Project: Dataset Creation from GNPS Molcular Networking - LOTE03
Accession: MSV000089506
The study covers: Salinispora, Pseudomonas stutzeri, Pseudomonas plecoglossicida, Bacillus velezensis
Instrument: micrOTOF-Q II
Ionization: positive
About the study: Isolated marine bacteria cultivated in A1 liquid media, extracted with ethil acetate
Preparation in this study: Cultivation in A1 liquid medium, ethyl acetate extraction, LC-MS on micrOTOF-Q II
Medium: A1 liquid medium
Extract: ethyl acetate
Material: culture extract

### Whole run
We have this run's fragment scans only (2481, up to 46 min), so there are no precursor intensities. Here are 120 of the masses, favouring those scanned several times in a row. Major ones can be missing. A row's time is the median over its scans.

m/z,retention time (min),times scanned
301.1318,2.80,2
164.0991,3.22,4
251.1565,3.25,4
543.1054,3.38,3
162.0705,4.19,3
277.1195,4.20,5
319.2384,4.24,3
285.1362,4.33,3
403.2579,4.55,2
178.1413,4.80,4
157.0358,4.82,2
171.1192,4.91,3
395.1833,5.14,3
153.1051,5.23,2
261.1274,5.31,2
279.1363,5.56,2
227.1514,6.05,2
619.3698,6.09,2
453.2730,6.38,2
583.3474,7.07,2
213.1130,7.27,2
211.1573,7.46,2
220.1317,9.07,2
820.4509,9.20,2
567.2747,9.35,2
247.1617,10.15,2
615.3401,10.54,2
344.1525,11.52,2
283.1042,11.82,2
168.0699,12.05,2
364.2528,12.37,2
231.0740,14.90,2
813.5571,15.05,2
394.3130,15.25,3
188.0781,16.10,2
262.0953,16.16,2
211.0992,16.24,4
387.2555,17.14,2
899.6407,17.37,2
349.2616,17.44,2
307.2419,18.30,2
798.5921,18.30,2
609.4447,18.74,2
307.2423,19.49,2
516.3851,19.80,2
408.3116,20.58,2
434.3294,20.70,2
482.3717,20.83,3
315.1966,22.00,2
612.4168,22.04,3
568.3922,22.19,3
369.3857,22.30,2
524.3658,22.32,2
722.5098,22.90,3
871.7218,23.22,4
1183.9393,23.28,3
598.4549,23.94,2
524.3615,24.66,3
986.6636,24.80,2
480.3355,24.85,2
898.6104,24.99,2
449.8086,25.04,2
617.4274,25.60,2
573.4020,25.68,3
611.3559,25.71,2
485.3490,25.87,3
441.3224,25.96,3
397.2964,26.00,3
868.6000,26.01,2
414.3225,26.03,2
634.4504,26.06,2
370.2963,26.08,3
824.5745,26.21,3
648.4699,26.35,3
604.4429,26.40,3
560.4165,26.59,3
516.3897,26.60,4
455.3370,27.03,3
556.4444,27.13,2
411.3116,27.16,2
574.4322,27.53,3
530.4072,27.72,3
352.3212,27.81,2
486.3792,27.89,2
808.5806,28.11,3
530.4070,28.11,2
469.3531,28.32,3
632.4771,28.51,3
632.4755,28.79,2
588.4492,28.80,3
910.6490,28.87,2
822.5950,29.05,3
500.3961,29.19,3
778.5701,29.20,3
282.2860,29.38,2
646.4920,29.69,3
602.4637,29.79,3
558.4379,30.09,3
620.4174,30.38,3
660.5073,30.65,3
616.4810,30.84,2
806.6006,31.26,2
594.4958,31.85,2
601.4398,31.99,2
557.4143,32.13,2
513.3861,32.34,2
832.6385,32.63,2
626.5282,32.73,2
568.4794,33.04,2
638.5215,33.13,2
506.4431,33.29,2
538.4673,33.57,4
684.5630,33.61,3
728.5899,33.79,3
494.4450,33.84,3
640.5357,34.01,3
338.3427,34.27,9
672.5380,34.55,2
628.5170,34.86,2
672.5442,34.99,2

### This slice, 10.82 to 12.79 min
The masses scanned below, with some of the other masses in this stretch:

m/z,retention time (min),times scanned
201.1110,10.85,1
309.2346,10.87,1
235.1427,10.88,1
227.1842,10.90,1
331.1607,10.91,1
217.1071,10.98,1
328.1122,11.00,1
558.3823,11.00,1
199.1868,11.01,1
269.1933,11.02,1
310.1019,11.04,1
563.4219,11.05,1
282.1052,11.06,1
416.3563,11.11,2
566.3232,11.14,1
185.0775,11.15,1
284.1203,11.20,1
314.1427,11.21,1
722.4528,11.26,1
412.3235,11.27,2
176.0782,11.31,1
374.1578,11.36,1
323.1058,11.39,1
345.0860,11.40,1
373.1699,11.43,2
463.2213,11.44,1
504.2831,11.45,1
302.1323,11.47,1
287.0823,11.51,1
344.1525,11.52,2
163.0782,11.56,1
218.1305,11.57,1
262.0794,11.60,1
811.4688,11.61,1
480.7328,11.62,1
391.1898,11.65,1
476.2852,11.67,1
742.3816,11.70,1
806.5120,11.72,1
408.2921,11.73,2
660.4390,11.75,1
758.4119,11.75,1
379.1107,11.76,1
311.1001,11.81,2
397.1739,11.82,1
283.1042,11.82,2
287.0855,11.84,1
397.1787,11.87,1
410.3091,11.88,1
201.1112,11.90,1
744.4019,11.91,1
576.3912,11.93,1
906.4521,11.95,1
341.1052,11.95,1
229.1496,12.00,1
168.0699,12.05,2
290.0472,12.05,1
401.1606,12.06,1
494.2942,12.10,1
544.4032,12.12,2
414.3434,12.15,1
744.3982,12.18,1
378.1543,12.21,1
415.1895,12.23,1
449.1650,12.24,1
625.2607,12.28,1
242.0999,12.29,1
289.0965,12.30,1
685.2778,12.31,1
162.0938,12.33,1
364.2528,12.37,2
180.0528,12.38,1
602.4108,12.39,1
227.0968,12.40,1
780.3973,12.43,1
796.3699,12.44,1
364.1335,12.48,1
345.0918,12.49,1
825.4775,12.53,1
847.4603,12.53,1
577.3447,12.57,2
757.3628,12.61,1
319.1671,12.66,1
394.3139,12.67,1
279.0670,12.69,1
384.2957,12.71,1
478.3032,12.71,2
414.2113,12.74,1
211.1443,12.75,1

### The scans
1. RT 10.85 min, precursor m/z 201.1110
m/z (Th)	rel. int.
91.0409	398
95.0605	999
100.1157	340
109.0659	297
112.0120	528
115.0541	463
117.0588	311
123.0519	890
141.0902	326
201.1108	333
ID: Mass differences fit C2H4O2 to 141.0902.

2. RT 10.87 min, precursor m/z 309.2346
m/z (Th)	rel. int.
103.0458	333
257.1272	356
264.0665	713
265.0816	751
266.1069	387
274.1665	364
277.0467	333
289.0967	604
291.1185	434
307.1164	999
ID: Unassigned.

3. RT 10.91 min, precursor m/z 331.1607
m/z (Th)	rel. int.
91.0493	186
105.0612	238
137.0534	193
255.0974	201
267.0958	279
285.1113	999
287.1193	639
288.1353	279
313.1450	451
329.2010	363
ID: Not annotated.

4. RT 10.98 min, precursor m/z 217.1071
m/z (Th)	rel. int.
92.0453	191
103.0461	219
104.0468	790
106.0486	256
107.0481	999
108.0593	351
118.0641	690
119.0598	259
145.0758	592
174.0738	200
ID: Ranked ion formulas (unconfirmed): C10H17O5+ 0.13.

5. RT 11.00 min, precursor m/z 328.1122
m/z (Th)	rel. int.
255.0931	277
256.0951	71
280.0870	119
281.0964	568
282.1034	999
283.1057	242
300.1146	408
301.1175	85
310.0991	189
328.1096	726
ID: [M+H]+ of C20H13N3O2; best candidate, uncertain: Bisindolylmaleimide, O=C1N=C(O)C(c2c[nH]c3ccccc23)=C1c1c[nH]c2ccccc12. Confidence 0.59.
Chance of each structure for C20H13N3O2 [M+H]+:
- 59% Bisindolylmaleimide, O=C1N=C(O)C(c2c[nH]c3ccccc23)=C1c1c[nH]c2ccccc12
- 41% something else
Fragment ions:
- 255.0931: C18H11N2+ loss of C2H3NO2
- 280.0870: C19H10N3+ loss of CH4O2
- 282.1034: C19H12N3+ loss of CH2O2
- 300.1146: C19H14N3O+ loss of CO
- 310.0991: C20H12N3O+ loss of H2O
- 328.1096: precursor

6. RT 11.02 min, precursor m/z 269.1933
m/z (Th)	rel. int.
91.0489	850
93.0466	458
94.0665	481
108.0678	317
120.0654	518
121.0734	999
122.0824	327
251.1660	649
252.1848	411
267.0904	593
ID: No annotation.

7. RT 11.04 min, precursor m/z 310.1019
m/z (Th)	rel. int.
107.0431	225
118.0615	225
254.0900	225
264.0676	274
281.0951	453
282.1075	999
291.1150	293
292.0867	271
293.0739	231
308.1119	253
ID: Mass differences fit NH3 to 293.0739, CO to 282.1075.

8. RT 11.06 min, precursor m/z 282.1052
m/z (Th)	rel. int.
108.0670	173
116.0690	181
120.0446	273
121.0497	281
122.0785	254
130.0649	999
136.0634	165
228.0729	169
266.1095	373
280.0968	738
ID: Mass differences fit 3 H2O to 228.0729. Fragments with one fitting formula: 116.0690 C5H10NO2+.

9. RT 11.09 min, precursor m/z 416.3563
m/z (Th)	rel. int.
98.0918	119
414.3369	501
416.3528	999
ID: Composition C27H46NO2+; not identified further. This scan alone may not settle the call.

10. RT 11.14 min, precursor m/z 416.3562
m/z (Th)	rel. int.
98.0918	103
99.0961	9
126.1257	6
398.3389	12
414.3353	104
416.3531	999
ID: Likely formula C27H45NO2 ([M+H]+, ion C27H46NO2+).

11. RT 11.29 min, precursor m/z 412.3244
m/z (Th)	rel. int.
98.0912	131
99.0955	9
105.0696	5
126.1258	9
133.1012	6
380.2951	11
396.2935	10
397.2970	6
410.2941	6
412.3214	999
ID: Composition C27H42NO2+; not identified further.

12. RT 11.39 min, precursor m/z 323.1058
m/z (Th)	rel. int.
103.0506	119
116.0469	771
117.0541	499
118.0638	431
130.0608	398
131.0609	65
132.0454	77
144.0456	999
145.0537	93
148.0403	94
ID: Tentative composition C18H15N2O4+. Confidence 0.81.
Fragment ions:
- 103.0506: C3H7N2O2+
- 118.0638: C8H8N+
- 131.0609: C8H7N2+ loss of C10H8O4
- 132.0454: C8H6NO+ loss of C10H9NO3
- 144.0456: C9H6NO+ loss of C9H9NO3
- 148.0403: C8H6NO2+ loss of C10H9NO2

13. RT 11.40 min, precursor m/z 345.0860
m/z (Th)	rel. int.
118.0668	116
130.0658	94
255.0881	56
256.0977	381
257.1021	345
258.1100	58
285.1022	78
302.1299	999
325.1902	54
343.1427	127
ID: Tentative composition C18H14N2NaO4+. Another ion of the same compound would help confirm this. Some main peaks are unassigned, so the spectrum may be mixed.

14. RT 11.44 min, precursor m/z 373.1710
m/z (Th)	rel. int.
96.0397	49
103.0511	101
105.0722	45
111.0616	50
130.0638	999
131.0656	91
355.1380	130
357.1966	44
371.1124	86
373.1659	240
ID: Ranked ion formulas (unconfirmed): C19H25N4O2S+ 0.15.

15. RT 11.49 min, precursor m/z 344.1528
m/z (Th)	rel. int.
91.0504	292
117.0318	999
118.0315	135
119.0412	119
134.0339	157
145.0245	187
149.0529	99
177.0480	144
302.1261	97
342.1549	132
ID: Tentative composition C19H22NO5+.

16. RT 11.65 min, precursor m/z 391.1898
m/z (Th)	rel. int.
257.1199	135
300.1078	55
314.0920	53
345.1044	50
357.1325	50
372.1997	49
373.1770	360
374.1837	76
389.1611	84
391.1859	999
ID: Ranked ion formulas (unconfirmed): C20H27N2O6+ 0.22; C17H31N2O6S+ 0.17. Mass differences fit H2O to 373.1770.

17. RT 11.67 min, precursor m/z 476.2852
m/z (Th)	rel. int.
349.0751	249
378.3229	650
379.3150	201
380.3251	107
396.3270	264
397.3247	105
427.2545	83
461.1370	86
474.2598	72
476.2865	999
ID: Mass differences fit SO3 to 396.3270.

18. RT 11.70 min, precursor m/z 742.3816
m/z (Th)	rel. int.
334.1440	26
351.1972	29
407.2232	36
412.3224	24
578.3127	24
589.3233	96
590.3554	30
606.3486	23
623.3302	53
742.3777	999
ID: Ranked ion formulas (unconfirmed): C40H56NO12+ 0.11.

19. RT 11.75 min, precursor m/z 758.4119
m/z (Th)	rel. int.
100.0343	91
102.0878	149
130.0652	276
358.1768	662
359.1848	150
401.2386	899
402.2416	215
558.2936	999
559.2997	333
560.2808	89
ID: Ranked ion formulas (unconfirmed): C41H60NO12+ 0.17; C48H56NO7+ 0.12.

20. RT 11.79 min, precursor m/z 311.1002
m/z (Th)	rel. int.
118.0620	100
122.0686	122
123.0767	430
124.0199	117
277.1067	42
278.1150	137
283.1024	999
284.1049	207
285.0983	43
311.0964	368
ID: Ranked ion formulas (unconfirmed): C12H15N4O6+ 0.13. Mass differences fit CO to 283.1024.

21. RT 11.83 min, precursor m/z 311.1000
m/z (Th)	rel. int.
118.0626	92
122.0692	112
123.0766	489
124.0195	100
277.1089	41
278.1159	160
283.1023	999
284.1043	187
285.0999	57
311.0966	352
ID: Likely formula C16H14N4OS ([M+H]+, ion C16H15N4OS+). Confidence 0.83.
Fragment ions:
- 277.1089: C16H13N4O+ loss of H2S
- 283.1023: C15H15N4S+ loss of CO
- 311.0966: precursor

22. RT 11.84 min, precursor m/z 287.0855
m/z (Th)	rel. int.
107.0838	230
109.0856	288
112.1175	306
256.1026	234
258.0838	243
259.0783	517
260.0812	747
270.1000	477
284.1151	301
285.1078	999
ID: Unknown.

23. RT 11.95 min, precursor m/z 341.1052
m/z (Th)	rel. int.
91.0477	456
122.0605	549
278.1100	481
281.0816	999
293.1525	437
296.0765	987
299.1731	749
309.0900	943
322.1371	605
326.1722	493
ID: Mass differences fit C2H4O2 to 281.0816.

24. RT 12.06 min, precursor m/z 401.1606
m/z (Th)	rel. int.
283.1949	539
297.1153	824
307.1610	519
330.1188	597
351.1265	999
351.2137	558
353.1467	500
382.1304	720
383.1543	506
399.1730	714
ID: Tentative composition C22H25O7+. Some main peaks are unassigned, so the spectrum may be mixed.

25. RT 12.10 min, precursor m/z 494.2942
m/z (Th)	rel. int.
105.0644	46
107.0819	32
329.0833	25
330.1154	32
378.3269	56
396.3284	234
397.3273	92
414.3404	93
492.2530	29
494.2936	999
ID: Tentative composition C27H44NO5S+.

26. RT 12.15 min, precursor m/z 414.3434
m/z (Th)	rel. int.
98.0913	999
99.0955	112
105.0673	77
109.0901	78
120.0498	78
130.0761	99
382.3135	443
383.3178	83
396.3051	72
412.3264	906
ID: Likely formula C27H43NO2 ([M+H]+, ion C27H44NO2+).

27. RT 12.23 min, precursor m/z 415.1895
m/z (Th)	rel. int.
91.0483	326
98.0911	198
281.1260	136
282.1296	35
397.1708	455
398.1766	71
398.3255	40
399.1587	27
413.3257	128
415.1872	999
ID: Tentative composition C22H27N2O6+.

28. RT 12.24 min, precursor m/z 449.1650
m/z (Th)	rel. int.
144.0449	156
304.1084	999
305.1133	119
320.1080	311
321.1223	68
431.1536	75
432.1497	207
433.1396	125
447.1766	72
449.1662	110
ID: No confident match or formula.

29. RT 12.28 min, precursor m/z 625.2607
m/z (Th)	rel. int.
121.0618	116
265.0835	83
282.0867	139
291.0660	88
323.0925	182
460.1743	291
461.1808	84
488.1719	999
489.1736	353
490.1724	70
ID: Likely formula C36H36N2O8 ([M+H]+, ion C36H37N2O8+). Confidence 0.99.
Chance of each structure for C36H36N2O8 [M+H]+:
- 11% Cannabisin D, COc1cc(C2c3cc(O)c(OC)cc3C=C(C(=O)NCCc3ccc(O)cc3)C2C(=O)NCCc2ccc(O)cc2)ccc1O
- 5% COc1cc(C2c3cc(O)c(OC)cc3C(=CC(=O)NCCc3ccc(O)cc3)C2C(=O)NCCc2ccc(O)cc2)ccc1O
- 3% Grossamide or its isomer, COc1cc(C2Oc3c(OC)cc(C=CC(=O)NCCc4ccc(O)cc4)cc3C2C(=O)NCCc2ccc(O)cc2)ccc1O
- 3% COc1cc(C=C(C(=O)NCCc2ccc(O)cc2)C(=Cc2ccc(O)c(OC)c2)C(=O)NCCc2ccc(O)cc2)ccc1O
- 78% something else
Fragment ions:
- 121.0618: C3H9N2O3+
- 291.0660: C18H11O4+
- 323.0925: C19H15O5+
- 461.1808: C31H25O4+ loss of C5H12N2O4
- 488.1719: C28H26NO7+ loss of C8H11NO

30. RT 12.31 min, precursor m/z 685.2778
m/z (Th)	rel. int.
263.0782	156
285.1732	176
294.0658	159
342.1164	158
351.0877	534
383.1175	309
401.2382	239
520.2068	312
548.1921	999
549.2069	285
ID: Formula only (level 4): C36H39F3N2O8, [M+H]+.

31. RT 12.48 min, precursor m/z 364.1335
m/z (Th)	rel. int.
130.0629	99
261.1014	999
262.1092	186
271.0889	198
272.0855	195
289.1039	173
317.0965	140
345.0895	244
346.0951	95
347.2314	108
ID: Ranked ion formulas (unconfirmed): C17H22N3O4S+ 0.50.

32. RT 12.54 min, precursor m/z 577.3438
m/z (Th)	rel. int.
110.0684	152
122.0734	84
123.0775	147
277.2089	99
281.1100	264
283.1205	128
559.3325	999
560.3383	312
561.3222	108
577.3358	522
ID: Ranked ion formulas (unconfirmed): C30H49N4O5S+ 0.17. Mass differences fit H2O to 559.3325.

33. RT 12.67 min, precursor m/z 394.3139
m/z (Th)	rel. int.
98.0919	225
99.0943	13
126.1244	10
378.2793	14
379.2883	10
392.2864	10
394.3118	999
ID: Composition C27H40NO+; not identified further.

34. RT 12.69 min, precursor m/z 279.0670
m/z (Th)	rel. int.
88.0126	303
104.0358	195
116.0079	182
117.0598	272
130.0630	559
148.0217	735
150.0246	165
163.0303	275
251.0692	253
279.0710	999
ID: Mass differences fit CO to 251.0692, C5H7NO3 to 150.0246.

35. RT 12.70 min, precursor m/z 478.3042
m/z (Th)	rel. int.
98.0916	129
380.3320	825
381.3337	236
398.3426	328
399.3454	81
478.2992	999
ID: Tentative composition C27H44NO4S+. Confidence 0.63. Class: Steroids and steroid derivatives.
Fragment ions:
- 380.3320: C27H42N+ loss of H2O4S
- 398.3426: C27H44NO+ loss of SO3
- 478.2992: precursor

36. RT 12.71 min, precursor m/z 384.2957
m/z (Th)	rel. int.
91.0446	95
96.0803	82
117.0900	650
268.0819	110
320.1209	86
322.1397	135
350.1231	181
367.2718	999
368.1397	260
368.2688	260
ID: No confident match or formula.

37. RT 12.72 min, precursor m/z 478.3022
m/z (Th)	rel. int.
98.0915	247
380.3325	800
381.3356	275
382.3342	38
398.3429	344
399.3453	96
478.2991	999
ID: Tentative composition C27H44NO4S+. Confidence 0.63. Class: Steroids and steroid derivatives.
Fragment ions:
- 380.3325: C27H42N+ loss of H2O4S
- 398.3429: C27H44NO+ loss of SO3
- 478.2991: precursor

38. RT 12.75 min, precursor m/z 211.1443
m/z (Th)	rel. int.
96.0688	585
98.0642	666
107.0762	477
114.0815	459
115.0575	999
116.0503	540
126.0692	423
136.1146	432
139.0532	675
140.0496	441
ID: Unknown.

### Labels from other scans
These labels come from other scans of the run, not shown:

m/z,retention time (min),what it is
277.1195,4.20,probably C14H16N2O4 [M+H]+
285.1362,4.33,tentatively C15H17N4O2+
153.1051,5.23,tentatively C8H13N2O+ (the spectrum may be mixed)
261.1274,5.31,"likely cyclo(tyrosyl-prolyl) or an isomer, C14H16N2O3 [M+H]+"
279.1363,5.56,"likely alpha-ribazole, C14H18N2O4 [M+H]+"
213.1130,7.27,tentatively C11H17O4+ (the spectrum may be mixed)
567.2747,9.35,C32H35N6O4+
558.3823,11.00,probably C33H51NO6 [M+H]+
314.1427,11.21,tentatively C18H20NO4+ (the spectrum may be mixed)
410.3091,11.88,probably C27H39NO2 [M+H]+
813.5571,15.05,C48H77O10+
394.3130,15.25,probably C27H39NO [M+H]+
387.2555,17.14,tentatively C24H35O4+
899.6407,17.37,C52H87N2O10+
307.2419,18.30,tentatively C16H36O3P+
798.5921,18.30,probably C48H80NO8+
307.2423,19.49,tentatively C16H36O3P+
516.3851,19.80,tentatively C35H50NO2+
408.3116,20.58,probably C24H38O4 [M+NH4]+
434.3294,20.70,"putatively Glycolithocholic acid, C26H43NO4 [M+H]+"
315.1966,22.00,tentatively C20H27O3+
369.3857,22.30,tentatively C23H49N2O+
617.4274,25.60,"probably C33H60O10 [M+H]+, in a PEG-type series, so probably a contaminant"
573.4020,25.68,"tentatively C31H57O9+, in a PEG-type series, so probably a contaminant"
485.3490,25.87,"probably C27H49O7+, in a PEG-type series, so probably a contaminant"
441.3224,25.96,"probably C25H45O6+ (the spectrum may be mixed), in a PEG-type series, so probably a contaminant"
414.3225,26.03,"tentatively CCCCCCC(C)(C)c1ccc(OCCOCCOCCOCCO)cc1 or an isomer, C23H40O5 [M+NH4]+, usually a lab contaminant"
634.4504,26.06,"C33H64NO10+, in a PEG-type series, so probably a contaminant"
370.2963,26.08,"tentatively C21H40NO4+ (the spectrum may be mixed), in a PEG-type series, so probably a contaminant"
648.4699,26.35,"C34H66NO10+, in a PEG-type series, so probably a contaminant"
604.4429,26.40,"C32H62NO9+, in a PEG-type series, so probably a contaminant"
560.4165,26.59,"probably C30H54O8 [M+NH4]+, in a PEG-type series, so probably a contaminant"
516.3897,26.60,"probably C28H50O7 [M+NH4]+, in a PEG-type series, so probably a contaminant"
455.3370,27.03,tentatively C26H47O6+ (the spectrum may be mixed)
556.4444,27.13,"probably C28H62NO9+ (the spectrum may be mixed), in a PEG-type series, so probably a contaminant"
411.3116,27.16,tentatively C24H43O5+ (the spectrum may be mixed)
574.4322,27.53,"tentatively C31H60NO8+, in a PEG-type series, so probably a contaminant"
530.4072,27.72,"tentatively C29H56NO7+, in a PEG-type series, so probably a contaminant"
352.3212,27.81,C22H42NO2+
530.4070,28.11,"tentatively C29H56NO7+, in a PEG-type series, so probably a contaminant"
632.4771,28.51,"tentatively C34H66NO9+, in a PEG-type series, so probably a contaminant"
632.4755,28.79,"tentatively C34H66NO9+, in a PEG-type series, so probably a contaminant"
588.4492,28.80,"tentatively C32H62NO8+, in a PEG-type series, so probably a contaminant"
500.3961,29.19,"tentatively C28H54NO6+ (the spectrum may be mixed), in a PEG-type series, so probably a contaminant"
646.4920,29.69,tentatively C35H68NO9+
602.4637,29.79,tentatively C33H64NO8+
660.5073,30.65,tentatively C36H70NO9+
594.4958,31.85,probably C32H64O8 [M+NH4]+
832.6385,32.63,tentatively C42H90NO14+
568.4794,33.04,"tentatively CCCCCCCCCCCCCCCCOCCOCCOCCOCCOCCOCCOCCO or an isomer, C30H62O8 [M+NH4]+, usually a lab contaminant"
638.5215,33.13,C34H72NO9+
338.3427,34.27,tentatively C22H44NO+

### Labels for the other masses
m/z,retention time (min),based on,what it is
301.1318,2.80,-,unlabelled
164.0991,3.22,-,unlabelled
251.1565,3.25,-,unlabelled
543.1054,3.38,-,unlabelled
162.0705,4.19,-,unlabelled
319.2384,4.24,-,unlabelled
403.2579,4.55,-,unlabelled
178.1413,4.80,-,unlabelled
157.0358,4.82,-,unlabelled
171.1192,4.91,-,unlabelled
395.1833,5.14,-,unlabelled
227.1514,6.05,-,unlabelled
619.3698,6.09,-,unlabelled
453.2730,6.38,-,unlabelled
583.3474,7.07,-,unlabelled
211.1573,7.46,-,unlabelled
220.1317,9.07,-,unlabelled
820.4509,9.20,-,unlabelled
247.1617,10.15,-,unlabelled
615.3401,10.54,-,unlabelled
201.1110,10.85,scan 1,unlabelled
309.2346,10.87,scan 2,unlabelled
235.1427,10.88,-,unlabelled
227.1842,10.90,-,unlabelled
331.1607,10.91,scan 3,unlabelled
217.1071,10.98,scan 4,unlabelled
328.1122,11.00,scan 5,"tentatively Bisindolylmaleimide, C20H13N3O2 [M+H]+"
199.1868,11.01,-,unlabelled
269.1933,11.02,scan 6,unlabelled
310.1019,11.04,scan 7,unlabelled
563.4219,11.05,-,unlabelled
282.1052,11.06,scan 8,unlabelled
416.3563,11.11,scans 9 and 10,probably C27H45NO2 [M+H]+
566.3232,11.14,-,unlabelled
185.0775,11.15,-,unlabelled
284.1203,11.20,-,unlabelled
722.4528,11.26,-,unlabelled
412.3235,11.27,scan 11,probably C27H42NO2+
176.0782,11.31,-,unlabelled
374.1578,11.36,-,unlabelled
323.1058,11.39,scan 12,tentatively C18H15N2O4+
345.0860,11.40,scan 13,tentatively C18H14N2NaO4+ (the spectrum may be mixed)
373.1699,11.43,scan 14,unlabelled
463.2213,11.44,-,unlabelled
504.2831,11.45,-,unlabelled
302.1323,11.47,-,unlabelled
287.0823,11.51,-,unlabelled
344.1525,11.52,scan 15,tentatively C19H22NO5+
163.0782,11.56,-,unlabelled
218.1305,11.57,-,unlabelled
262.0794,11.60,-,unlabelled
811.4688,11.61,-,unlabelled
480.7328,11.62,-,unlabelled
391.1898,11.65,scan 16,unlabelled
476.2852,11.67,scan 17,unlabelled
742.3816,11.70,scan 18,unlabelled
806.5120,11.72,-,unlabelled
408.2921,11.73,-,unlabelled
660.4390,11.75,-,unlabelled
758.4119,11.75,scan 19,unlabelled
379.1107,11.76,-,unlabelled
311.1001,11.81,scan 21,probably C16H14N4OS [M+H]+
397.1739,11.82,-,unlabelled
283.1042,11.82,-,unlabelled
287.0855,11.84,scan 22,unlabelled
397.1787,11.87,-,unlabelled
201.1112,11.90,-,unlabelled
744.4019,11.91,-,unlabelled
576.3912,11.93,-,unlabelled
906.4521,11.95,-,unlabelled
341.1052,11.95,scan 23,unlabelled
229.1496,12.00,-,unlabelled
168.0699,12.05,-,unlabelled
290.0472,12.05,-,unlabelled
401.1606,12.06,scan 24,tentatively C22H25O7+ (the spectrum may be mixed)
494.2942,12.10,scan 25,tentatively C27H44NO5S+
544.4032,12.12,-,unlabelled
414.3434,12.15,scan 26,probably C27H43NO2 [M+H]+
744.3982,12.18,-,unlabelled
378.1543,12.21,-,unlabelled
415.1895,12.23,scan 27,tentatively C22H27N2O6+
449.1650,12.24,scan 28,unlabelled
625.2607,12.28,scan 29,probably C36H36N2O8 [M+H]+
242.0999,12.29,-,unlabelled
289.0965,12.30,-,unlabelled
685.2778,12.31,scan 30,probably C36H39F3N2O8 [M+H]+
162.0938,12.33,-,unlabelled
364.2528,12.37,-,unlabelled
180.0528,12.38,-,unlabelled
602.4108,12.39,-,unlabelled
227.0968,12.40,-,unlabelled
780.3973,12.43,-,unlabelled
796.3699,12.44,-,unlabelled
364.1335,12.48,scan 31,unlabelled
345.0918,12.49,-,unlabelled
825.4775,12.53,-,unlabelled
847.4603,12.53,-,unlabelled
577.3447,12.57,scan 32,unlabelled
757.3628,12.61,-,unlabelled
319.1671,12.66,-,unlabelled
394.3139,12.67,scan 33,probably C27H40NO+
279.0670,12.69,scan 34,unlabelled
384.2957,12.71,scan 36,unlabelled
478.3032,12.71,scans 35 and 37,tentatively C27H44NO4S+
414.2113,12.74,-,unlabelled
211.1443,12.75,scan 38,unlabelled
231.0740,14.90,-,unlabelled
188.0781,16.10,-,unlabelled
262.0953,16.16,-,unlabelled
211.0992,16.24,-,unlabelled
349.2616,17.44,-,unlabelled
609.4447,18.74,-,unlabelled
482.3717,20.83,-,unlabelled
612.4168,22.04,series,"probably a PEG-type polymer or detergent, in a series 44.026 Da apart in neutral mass"
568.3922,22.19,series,"probably a PEG-type polymer or detergent, in a series 44.026 Da apart in neutral mass"
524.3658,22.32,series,"probably a PEG-type polymer or detergent, in a series 44.026 Da apart in neutral mass"
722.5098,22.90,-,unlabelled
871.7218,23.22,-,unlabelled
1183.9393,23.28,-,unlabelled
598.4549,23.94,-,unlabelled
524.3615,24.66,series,"probably a PEG-type polymer or detergent, in a series 44.026 Da apart in neutral mass"
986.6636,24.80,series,"probably a PEG-type polymer or detergent, in a series 44.026 Da apart in neutral mass"
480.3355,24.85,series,"probably a PEG-type polymer or detergent, in a series 44.026 Da apart in neutral mass"
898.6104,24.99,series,"probably a PEG-type polymer or detergent, in a series 44.026 Da apart in neutral mass"
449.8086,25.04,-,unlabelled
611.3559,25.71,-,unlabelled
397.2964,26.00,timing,"probably [M+H]+ of the molecule that gives 414.3225 (tentatively CCCCCCC(C)(C)c1ccc(OCCOCCOCCOCCO)cc1 or an isomer), usually a lab contaminant"
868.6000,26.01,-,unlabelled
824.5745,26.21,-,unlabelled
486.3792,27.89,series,"probably a PEG-type polymer or detergent, in a series 44.026 Da apart in neutral mass"
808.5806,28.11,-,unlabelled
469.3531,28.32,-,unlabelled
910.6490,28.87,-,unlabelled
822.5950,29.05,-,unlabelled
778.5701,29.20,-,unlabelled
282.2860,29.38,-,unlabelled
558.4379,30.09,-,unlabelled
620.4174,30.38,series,"probably a PEG-type polymer or detergent, in a series 44.026 Da apart in neutral mass"
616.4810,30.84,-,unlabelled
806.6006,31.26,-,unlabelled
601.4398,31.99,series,"probably a PEG-type polymer or detergent, in a series 44.026 Da apart in neutral mass"
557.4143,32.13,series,"probably a PEG-type polymer or detergent, in a series 44.026 Da apart in neutral mass"
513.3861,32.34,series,"probably a PEG-type polymer or detergent, in a series 44.026 Da apart in neutral mass"
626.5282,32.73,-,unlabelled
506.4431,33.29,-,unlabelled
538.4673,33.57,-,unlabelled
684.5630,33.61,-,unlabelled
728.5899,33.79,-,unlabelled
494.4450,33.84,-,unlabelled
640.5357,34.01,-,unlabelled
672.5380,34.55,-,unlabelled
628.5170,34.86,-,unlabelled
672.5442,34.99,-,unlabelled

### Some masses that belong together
- At 26.03 min, 2 masses probably come from one molecule, tentatively CCCCCCC(C)(C)c1ccc(OCCOCCOCCOCCO)cc1 or an isomer (C23H40O5), usually a lab contaminant: 414.3225 [M+NH4]+ and 397.2964 [M+H]+.